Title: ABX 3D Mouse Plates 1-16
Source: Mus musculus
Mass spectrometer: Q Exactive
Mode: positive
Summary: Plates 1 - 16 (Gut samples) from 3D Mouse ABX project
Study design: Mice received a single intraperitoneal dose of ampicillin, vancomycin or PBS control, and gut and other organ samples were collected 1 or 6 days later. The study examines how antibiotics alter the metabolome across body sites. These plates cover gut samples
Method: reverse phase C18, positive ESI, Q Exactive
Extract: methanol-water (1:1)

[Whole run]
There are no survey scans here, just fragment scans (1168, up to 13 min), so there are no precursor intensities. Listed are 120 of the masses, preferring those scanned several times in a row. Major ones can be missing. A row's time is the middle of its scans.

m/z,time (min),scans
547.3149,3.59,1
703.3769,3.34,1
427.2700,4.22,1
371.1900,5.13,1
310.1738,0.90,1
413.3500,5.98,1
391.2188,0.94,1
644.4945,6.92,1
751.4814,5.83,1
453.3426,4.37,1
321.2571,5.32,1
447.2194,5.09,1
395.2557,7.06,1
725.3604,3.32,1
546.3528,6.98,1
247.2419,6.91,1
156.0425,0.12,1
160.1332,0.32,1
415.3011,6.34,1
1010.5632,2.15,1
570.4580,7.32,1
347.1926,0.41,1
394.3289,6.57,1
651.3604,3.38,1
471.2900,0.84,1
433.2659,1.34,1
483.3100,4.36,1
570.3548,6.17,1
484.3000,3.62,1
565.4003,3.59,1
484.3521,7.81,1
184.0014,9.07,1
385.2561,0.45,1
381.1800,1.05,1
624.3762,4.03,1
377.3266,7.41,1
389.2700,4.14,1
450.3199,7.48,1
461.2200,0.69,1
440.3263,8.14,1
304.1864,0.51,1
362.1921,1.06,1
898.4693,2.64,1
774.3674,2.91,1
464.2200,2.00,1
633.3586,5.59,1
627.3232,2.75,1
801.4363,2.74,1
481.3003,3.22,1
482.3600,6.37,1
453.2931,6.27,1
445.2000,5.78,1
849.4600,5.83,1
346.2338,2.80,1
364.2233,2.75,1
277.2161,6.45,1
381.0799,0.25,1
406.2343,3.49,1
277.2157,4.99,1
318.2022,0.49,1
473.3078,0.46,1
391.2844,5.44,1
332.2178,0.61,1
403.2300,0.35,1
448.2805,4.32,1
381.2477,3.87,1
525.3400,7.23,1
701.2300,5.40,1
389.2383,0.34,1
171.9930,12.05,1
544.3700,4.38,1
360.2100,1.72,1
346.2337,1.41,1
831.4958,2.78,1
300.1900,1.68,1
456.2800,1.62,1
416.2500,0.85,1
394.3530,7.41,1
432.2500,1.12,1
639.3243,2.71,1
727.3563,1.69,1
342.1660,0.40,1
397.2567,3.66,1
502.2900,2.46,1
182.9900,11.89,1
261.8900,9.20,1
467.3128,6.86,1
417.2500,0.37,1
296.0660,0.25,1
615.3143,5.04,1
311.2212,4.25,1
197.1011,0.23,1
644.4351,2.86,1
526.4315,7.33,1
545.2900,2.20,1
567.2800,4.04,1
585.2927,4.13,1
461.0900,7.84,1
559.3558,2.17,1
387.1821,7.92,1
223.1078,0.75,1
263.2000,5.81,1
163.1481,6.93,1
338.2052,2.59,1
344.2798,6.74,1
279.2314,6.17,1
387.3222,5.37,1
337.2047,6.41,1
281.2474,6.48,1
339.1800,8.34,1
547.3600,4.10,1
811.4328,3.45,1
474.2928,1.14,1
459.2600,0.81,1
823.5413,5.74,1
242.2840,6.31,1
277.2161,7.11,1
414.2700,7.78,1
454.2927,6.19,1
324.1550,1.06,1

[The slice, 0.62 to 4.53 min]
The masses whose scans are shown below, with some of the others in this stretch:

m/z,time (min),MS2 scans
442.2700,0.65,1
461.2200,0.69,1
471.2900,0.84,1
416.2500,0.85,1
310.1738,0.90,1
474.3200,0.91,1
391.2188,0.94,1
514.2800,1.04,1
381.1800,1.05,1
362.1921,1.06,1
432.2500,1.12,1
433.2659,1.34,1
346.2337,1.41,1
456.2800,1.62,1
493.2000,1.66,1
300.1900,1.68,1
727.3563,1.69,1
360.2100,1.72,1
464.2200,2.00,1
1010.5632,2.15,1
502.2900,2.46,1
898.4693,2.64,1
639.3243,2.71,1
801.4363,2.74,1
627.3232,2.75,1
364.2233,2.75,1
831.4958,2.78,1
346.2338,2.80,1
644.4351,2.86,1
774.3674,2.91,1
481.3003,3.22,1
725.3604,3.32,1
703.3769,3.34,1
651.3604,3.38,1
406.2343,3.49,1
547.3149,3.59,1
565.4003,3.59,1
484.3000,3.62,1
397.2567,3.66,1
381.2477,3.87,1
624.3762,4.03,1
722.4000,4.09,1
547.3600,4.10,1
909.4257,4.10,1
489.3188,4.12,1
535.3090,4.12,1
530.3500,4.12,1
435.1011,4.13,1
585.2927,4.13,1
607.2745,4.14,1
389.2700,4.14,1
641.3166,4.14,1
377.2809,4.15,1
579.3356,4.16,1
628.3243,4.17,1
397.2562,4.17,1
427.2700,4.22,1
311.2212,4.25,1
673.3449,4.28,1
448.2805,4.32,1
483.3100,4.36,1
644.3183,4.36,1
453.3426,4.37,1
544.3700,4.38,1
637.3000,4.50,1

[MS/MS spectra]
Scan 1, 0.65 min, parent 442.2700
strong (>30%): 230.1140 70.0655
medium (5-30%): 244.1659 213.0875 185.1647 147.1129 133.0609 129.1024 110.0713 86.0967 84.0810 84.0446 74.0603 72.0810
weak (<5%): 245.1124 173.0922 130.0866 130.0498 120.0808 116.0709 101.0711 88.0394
Ion formula probably C25H36N3O4+. This spectrum alone may not be enough to confirm it. (p = 0.75).
Structure candidates for C25H35N3O4 [M+H]+, most likely first: O=C(CCc1ccccc1O)NCCCCNCCCNC(=O)CCc1ccccc1O (in silico) 0.10 | not listed 0.90
Peak assignments: m/z 70.0655 C4H8N+ | m/z 72.0810 C4H10N+ | m/z 74.0603 C3H8NO+ | m/z 84.0446 C4H6NO+ | m/z 84.0810 C5H10N+ | m/z 86.0967 C5H12N+ | m/z 88.0394 C3H6NO2+ | m/z 110.0713 C5H8N3+ | m/z 129.1024 C6H13N2O+ | m/z 130.0498 C5H8NO3+ | m/z 130.0866 C6H12NO2+ | m/z 133.0609 C4H9N2O3+ | m/z 147.1129 C6H15N2O2+ | m/z 185.1647 C10H21N2O+ | m/z 213.0875 C9H13N2O4+ | m/z 230.1140 C9H16N3O4+ | m/z 244.1659 C11H22N3O3+

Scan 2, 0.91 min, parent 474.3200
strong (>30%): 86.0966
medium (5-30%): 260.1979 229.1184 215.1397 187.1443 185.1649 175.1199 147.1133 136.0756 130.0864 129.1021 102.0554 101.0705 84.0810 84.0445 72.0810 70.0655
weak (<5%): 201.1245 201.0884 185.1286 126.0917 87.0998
Low-mass fragments fit 147.1133 C6H15N2O2+, 136.0756 C8H10NO+, 130.0864 C6H12NO2+, 102.0554 C4H8NO2+, 101.0705 C4H9N2O+, 86.0966 C5H12N+, 84.0810 C5H10N+, 84.0445 C4H6NO+, 72.0810 C4H10N+, 70.0655 C4H8N+. Often a marker: 86.0966 (leucine or isoleucine immonium), 84.0810 (lysine or pipecolate immonium), 70.0655 (proline immonium); isomers are possible.

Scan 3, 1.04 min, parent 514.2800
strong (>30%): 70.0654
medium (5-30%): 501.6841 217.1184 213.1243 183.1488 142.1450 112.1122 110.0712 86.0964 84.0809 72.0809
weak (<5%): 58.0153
Low-mass fragments fit 112.1122 C7H14N+, 110.0712 C5H8N3+, 86.0964 C5H12N+, 84.0809 C5H10N+, 72.0809 C4H10N+, 70.0654 C4H8N+. Often a marker: 70.0654 (proline immonium); isomers are possible.

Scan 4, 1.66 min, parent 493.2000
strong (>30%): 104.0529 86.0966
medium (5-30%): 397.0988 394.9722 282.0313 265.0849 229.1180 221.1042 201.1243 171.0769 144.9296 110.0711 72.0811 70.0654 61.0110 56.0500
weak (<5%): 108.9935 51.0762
Ion C19H30N6NaO8+, likely [M+Na]+ of C19H30N6O8; structure open. Another ion of the same compound would help confirm this. (p = 0.77).
Peak assignments: m/z 56.0500 C3H6N+ | m/z 70.0654 C4H8N+ | m/z 72.0811 C4H10N+ | m/z 86.0966 C5H12N+ | m/z 110.0711 C5H8N3+ | m/z 171.0769 C7H11N2O3+

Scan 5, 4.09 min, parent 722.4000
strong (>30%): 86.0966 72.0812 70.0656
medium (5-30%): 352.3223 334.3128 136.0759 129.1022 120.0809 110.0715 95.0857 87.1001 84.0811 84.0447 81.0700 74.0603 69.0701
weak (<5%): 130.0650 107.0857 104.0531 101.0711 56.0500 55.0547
Low-mass fragments fit 136.0759 C8H10NO+, 129.1022 C6H13N2O+, 120.0809 C8H10N+, 110.0715 C5H8N3+, 95.0857 C7H11+, 86.0966 C5H12N+, 84.0811 C5H10N+, 84.0447 C4H6NO+, 81.0700 C6H9+, 74.0603 C3H8NO+, 72.0812 C4H10N+, 70.0656 C4H8N+, 69.0701 C5H9+. Often a marker: 120.0809 (phenylalanine immonium), 86.0966 (leucine or isoleucine immonium), 84.0811 (lysine or pipecolate immonium); isomers are possible. Tentative formulas, best first: C40H56N3O9+, score 0.09.

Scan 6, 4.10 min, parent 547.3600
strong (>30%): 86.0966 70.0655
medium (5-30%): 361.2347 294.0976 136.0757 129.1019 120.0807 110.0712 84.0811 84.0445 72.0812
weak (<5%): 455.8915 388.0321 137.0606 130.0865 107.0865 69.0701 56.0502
Low-mass fragments fit 136.0757 C8H10NO+, 120.0807 C8H10N+, 110.0712 C5H8N3+, 86.0966 C5H12N+, 84.0811 C5H10N+, 84.0445 C4H6NO+, 72.0812 C4H10N+, 70.0655 C4H8N+. Often a marker: 120.0807 (phenylalanine immonium), 86.0966 (leucine or isoleucine immonium), 70.0655 (proline immonium); isomers are possible. Tentative formulas, best first: C28H47N6O5+, score 0.17.

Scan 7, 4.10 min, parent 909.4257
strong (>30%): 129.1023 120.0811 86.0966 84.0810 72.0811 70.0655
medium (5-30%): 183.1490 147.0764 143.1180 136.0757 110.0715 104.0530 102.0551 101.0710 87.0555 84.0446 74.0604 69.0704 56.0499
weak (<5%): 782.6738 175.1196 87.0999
Low-mass fragments fit 147.0764 C5H11N2O3+, 143.1180 C7H15N2O+, 136.0757 C8H10NO+, 129.1023 C6H13N2O+, 120.0811 C8H10N+, 110.0715 C5H8N3+, 102.0551 C4H8NO2+, 101.0710 C4H9N2O+, 87.0555 C3H7N2O+, 86.0966 C5H12N+, 84.0810 C5H10N+, 84.0446 C4H6NO+, 74.0604 C3H8NO+, 72.0811 C4H10N+, 70.0655 C4H8N+, 69.0704 C5H9+, 56.0499 C3H6N+. Often a marker: 136.0757 (tyrosine immonium), 120.0811 (phenylalanine immonium), 110.0715 (histidine immonium); isomers are possible.

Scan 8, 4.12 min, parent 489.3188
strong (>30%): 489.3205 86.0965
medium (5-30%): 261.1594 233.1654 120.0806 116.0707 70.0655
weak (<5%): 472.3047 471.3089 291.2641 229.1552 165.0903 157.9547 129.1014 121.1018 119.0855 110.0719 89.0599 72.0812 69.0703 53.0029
Low-mass fragments fit 121.1018 C9H13+, 120.0806 C8H10N+, 119.0855 C9H11+, 116.0707 C5H10NO2+, 89.0599 C4H9O2+, 86.0965 C5H12N+, 72.0812 C4H10N+, 70.0655 C4H8N+, 69.0703 C5H9+. Often a marker: 120.0806 (phenylalanine immonium), 86.0965 (leucine or isoleucine immonium), 70.0655 (proline immonium); isomers are possible.

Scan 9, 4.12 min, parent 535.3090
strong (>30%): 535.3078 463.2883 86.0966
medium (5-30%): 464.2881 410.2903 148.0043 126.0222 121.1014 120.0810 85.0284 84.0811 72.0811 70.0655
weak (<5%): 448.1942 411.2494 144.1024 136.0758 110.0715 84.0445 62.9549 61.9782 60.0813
Low-mass fragments fit 144.1024 C7H14NO2+, 136.0758 C8H10NO+, 121.1014 C9H13+, 120.0810 C8H10N+, 110.0715 C5H8N3+, 86.0966 C5H12N+, 85.0284 C4H5O2+, 84.0811 C5H10N+, 84.0445 C4H6NO+, 72.0811 C4H10N+, 70.0655 C4H8N+, 60.0813 C3H10N+. Often a marker: 120.0810 (phenylalanine immonium), 86.0966 (leucine or isoleucine immonium), 85.0284 (the acylcarnitine marker); isomers are possible.

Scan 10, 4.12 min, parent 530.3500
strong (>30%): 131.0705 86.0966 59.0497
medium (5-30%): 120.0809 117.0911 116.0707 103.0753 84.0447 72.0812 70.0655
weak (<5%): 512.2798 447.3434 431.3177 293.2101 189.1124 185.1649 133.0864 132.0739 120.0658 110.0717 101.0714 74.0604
Low-mass fragments fit 131.0705 C6H11O3+, 120.0809 C8H10N+, 117.0911 C6H13O2+, 116.0707 C5H10NO2+, 103.0753 C5H11O2+, 86.0966 C5H12N+, 84.0447 C4H6NO+, 72.0812 C4H10N+, 70.0655 C4H8N+, 59.0497 C3H7O+. Often a marker: 86.0966 (leucine or isoleucine immonium), 70.0655 (proline immonium); isomers are possible.

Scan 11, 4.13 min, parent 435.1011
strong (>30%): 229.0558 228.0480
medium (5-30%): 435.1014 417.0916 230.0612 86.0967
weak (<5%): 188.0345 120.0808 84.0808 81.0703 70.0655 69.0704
Low-mass fragments fit 86.0967 C5H12N+. Tentative formulas, best first: C23H19N2O5S+, score 0.32.

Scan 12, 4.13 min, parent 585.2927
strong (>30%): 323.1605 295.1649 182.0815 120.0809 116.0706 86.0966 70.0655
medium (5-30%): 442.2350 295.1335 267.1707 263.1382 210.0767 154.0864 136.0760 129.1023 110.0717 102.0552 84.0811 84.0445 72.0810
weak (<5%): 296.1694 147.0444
Ion C30H41N4O8+, likely [M+H]+ of C30H40N4O8; structure open. (p = 0.75).
Peak assignments: m/z 70.0655 C4H8N+ | m/z 72.0810 C4H10N+ | m/z 84.0445 C4H6NO+ | m/z 84.0811 C5H10N+ | m/z 86.0966 C5H12N+ | m/z 102.0552 C4H8NO2+ | m/z 110.0717 C5H8N3+ | m/z 116.0706 C5H10NO2+ | m/z 120.0809 C8H10N+ | m/z 129.1023 C6H13N2O+ | m/z 136.0760 C8H10NO+ | m/z 147.0444 C9H7O2+ | m/z 154.0864 C8H12NO2+ | m/z 182.0815 C9H12NO3+ | m/z 210.0767 C10H12NO4+ | m/z 263.1382 C14H19N2O3+ | m/z 267.1707 C14H23N2O3+ | m/z 295.1335 C19H19O3+ | m/z 295.1649 C15H23N2O4+ | m/z 323.1605 C16H23N2O5+ | m/z 442.2350 C24H32N3O5+

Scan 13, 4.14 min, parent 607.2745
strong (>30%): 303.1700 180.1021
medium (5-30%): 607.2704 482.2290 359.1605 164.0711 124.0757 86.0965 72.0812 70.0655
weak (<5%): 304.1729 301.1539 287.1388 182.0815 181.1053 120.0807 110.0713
Appears at about the same time as scan 12, and the two masses fit one molecule, C30H40N4O8, as [M+H]+ there and [M+Na]+ here. So this ion is probably C30H40N4NaO8+.
Peak assignments: m/z 70.0655 C4H8N+ | m/z 72.0812 C4H10N+ | m/z 86.0965 C5H12N+ | m/z 120.0807 C8H10N+ | m/z 124.0757 C7H10NO+ | m/z 164.0711 C9H10NO2+ | m/z 180.1021 C10H14NO2+ | m/z 182.0815 C9H12NO3+ | m/z 287.1388 C16H19N2O3+ | m/z 303.1700 C17H23N2O3+ | m/z 359.1605 C19H23N2O5+ | m/z 607.2704 C30H40N4NaO8+ (precursor)

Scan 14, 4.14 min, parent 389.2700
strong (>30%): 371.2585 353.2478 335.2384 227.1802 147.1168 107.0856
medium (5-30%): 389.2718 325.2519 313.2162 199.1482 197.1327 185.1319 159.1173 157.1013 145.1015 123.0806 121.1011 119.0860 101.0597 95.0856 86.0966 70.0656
Mass differences fit 3 H2O to 335.2384. Low-mass fragments fit 159.1173 C12H15+, 157.1013 C12H13+, 147.1168 C11H15+, 145.1015 C11H13+, 123.0806 C8H11O+, 121.1011 C9H13+, 119.0860 C9H11+, 107.0856 C8H11+, 101.0597 C5H9O2+, 95.0856 C7H11+, 86.0966 C5H12N+, 70.0656 C4H8N+. Often a marker: 86.0966 (leucine or isoleucine immonium), 70.0656 (proline immonium); isomers are possible.

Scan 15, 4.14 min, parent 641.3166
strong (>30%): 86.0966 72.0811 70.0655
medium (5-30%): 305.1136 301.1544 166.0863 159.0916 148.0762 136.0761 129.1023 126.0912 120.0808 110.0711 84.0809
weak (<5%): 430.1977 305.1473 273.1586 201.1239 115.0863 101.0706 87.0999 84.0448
Low-mass fragments fit 159.0916 C10H11N2+, 136.0761 C8H10NO+, 129.1023 C6H13N2O+, 126.0912 C7H12NO+, 120.0808 C8H10N+, 110.0711 C5H8N3+, 86.0966 C5H12N+, 84.0809 C5H10N+, 72.0811 C4H10N+, 70.0655 C4H8N+. Often a marker: 120.0808 (phenylalanine immonium), 86.0966 (leucine or isoleucine immonium), 84.0809 (lysine or pipecolate immonium); isomers are possible.

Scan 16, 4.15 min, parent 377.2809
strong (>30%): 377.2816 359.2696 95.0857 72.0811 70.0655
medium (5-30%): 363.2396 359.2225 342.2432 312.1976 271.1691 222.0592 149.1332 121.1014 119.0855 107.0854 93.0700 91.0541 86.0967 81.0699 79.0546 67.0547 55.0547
Ion formula probably C22H37N2O3+. (p = 0.52).
Peak assignments: m/z 55.0547 C4H7+ | m/z 67.0547 C5H7+ | m/z 70.0655 C4H8N+ | m/z 72.0811 C4H10N+ | m/z 79.0546 C6H7+ | m/z 81.0699 C6H9+ | m/z 86.0967 C5H12N+ | m/z 91.0541 C7H7+ | m/z 93.0700 C7H9+ | m/z 95.0857 C7H11+ | m/z 107.0854 C8H11+ | m/z 119.0855 C9H11+ | m/z 121.1014 C9H13+ | m/z 149.1332 C11H17+ | m/z 342.2432 C22H32NO2+ loss of H2O + NH3 | m/z 359.2696 C22H35N2O2+ loss of H2O | m/z 377.2816 C22H37N2O3+ (precursor)

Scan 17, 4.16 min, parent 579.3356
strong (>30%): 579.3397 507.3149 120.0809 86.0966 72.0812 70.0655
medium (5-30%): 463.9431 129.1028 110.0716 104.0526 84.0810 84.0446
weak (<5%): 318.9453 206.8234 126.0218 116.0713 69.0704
Low-mass fragments fit 129.1028 C6H13N2O+, 120.0809 C8H10N+, 116.0713 C5H10NO2+, 110.0716 C5H8N3+, 86.0966 C5H12N+, 84.0810 C5H10N+, 84.0446 C4H6NO+, 72.0812 C4H10N+, 70.0655 C4H8N+, 69.0704 C5H9+. Often a marker: 120.0809 (phenylalanine immonium), 86.0966 (leucine or isoleucine immonium), 84.0810 (lysine or pipecolate immonium); isomers are possible.

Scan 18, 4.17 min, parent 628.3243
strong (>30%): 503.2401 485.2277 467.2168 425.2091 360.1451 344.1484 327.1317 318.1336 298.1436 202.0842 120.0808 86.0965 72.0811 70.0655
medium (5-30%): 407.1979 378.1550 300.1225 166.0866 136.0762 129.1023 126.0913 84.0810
Ion formula probably C34H42N7O5+. (p = 0.66).
Peak assignments: m/z 70.0655 C4H8N+ | m/z 72.0811 C4H10N+ | m/z 84.0810 C5H10N+ | m/z 86.0965 C5H12N+ | m/z 120.0808 C8H10N+ | m/z 126.0913 C7H12NO+ | m/z 129.1023 C6H13N2O+ | m/z 136.0762 C8H10NO+ | m/z 166.0866 C9H12NO2+ | m/z 202.0842 C8H8N7+ | m/z 298.1436 C18H20NO3+ | m/z 300.1225 C17H18NO4+ | m/z 318.1336 C17H20NO5+ | m/z 327.1317 C16H17N5O3+• | m/z 360.1451 C20H18N5O2+ | m/z 378.1550 C20H20N5O3+ | m/z 467.2168 C24H29N5O5+• | m/z 503.2401 C27H31N6O4+

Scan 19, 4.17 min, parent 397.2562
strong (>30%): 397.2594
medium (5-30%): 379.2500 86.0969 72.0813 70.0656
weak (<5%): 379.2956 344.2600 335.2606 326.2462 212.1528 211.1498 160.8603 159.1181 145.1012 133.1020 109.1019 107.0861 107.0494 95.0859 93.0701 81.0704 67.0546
Low-mass fragments fit 145.1012 C11H13+, 133.1020 C10H13+, 109.1019 C8H13+, 107.0861 C8H11+, 107.0494 C7H7O+, 95.0859 C7H11+, 93.0701 C7H9+, 86.0969 C5H12N+, 81.0704 C6H9+, 72.0813 C4H10N+, 70.0656 C4H8N+, 67.0546 C5H7+. Often a marker: 86.0969 (leucine or isoleucine immonium), 70.0656 (proline immonium); isomers are possible.

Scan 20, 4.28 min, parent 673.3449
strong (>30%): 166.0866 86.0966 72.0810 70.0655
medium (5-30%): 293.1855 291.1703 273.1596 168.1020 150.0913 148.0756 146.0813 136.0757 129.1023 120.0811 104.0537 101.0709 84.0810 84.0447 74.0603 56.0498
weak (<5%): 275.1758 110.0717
Low-mass fragments fit 150.0913 C9H12NO+, 146.0813 C6H12NO3+, 136.0757 C8H10NO+, 129.1023 C6H13N2O+, 120.0811 C8H10N+, 101.0709 C4H9N2O+, 86.0966 C5H12N+, 84.0810 C5H10N+, 84.0447 C4H6NO+, 74.0603 C3H8NO+, 72.0810 C4H10N+, 70.0655 C4H8N+, 56.0498 C3H6N+. Often a marker: 120.0811 (phenylalanine immonium), 86.0966 (leucine or isoleucine immonium), 84.0810 (lysine or pipecolate immonium); isomers are possible.

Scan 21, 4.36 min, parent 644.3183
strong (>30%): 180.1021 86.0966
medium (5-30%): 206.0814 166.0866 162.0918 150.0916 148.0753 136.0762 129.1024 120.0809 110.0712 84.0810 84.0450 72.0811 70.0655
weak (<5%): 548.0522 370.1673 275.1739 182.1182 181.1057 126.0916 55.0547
Low-mass fragments fit 150.0916 C9H12NO+, 136.0762 C8H10NO+, 129.1024 C6H13N2O+, 120.0809 C8H10N+, 110.0712 C5H8N3+, 86.0966 C5H12N+, 84.0810 C5H10N+, 84.0450 C4H6NO+, 72.0811 C4H10N+, 70.0655 C4H8N+. Often a marker: 86.0966 (leucine or isoleucine immonium), 70.0655 (proline immonium); isomers are possible. Tentative formulas, best first: C33H46N3O10+, score 0.10.

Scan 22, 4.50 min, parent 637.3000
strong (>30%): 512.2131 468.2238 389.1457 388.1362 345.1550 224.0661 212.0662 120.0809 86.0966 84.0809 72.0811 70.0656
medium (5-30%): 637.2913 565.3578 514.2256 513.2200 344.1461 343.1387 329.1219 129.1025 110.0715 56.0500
Low-mass fragments fit 129.1025 C6H13N2O+, 120.0809 C8H10N+, 110.0715 C5H8N3+, 86.0966 C5H12N+, 84.0809 C5H10N+, 72.0811 C4H10N+, 70.0656 C4H8N+, 56.0500 C3H6N+. Often a marker: 120.0809 (phenylalanine immonium), 86.0966 (leucine or isoleucine immonium), 84.0809 (lysine or pipecolate immonium); isomers are possible.

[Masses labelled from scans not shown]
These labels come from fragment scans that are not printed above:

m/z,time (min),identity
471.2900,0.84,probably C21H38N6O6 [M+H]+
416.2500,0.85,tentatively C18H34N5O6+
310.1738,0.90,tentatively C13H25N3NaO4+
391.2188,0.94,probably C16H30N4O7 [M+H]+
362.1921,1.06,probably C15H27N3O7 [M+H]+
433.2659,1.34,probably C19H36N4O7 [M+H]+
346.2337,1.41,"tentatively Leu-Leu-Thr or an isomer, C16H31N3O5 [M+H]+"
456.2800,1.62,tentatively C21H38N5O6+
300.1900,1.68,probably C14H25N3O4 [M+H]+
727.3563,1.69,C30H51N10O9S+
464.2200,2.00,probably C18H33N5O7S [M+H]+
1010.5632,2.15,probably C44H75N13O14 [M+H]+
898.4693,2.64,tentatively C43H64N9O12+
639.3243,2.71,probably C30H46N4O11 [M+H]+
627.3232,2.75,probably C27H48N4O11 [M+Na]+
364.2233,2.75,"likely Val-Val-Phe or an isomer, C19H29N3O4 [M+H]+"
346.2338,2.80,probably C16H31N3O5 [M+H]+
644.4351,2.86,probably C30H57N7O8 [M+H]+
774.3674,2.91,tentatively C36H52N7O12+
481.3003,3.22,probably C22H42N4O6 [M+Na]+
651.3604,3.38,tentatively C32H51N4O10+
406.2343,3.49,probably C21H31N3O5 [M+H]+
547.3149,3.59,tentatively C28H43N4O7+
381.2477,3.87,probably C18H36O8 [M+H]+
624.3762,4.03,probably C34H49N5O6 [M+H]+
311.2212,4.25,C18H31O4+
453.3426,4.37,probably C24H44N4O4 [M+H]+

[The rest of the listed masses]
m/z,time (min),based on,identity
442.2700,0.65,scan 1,tentatively C25H36N3O4+
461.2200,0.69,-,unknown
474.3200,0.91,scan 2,unknown
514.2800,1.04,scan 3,unknown
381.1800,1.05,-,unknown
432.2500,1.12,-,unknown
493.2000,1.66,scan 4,probably C19H30N6O8 [M+Na]+
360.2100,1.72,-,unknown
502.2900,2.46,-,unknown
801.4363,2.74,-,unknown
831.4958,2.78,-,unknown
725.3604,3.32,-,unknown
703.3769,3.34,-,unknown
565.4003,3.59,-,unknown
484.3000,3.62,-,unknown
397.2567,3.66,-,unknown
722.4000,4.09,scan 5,unknown
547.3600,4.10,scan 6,unknown
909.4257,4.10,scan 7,unknown
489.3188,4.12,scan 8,unknown
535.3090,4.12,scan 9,unknown
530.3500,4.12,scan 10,unknown
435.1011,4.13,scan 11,unknown
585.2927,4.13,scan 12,probably C30H40N4O8 [M+H]+
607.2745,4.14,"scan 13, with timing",probably [M+Na]+ of the molecule that gives 585.2927 (C30H40N4O8)
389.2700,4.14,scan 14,unknown
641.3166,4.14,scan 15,unknown
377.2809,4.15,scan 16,tentatively C22H37N2O3+
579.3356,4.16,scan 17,unknown
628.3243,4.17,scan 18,tentatively C34H42N7O5+
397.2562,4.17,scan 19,unknown
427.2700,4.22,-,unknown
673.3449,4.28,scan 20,unknown
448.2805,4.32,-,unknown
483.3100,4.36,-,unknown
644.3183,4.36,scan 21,unknown
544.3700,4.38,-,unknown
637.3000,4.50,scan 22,unknown

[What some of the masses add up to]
- At 4.13 min, 2 masses probably come from one molecule, C30H40N4O8: 585.2927 [M+H]+ and 607.2745 [M+Na]+.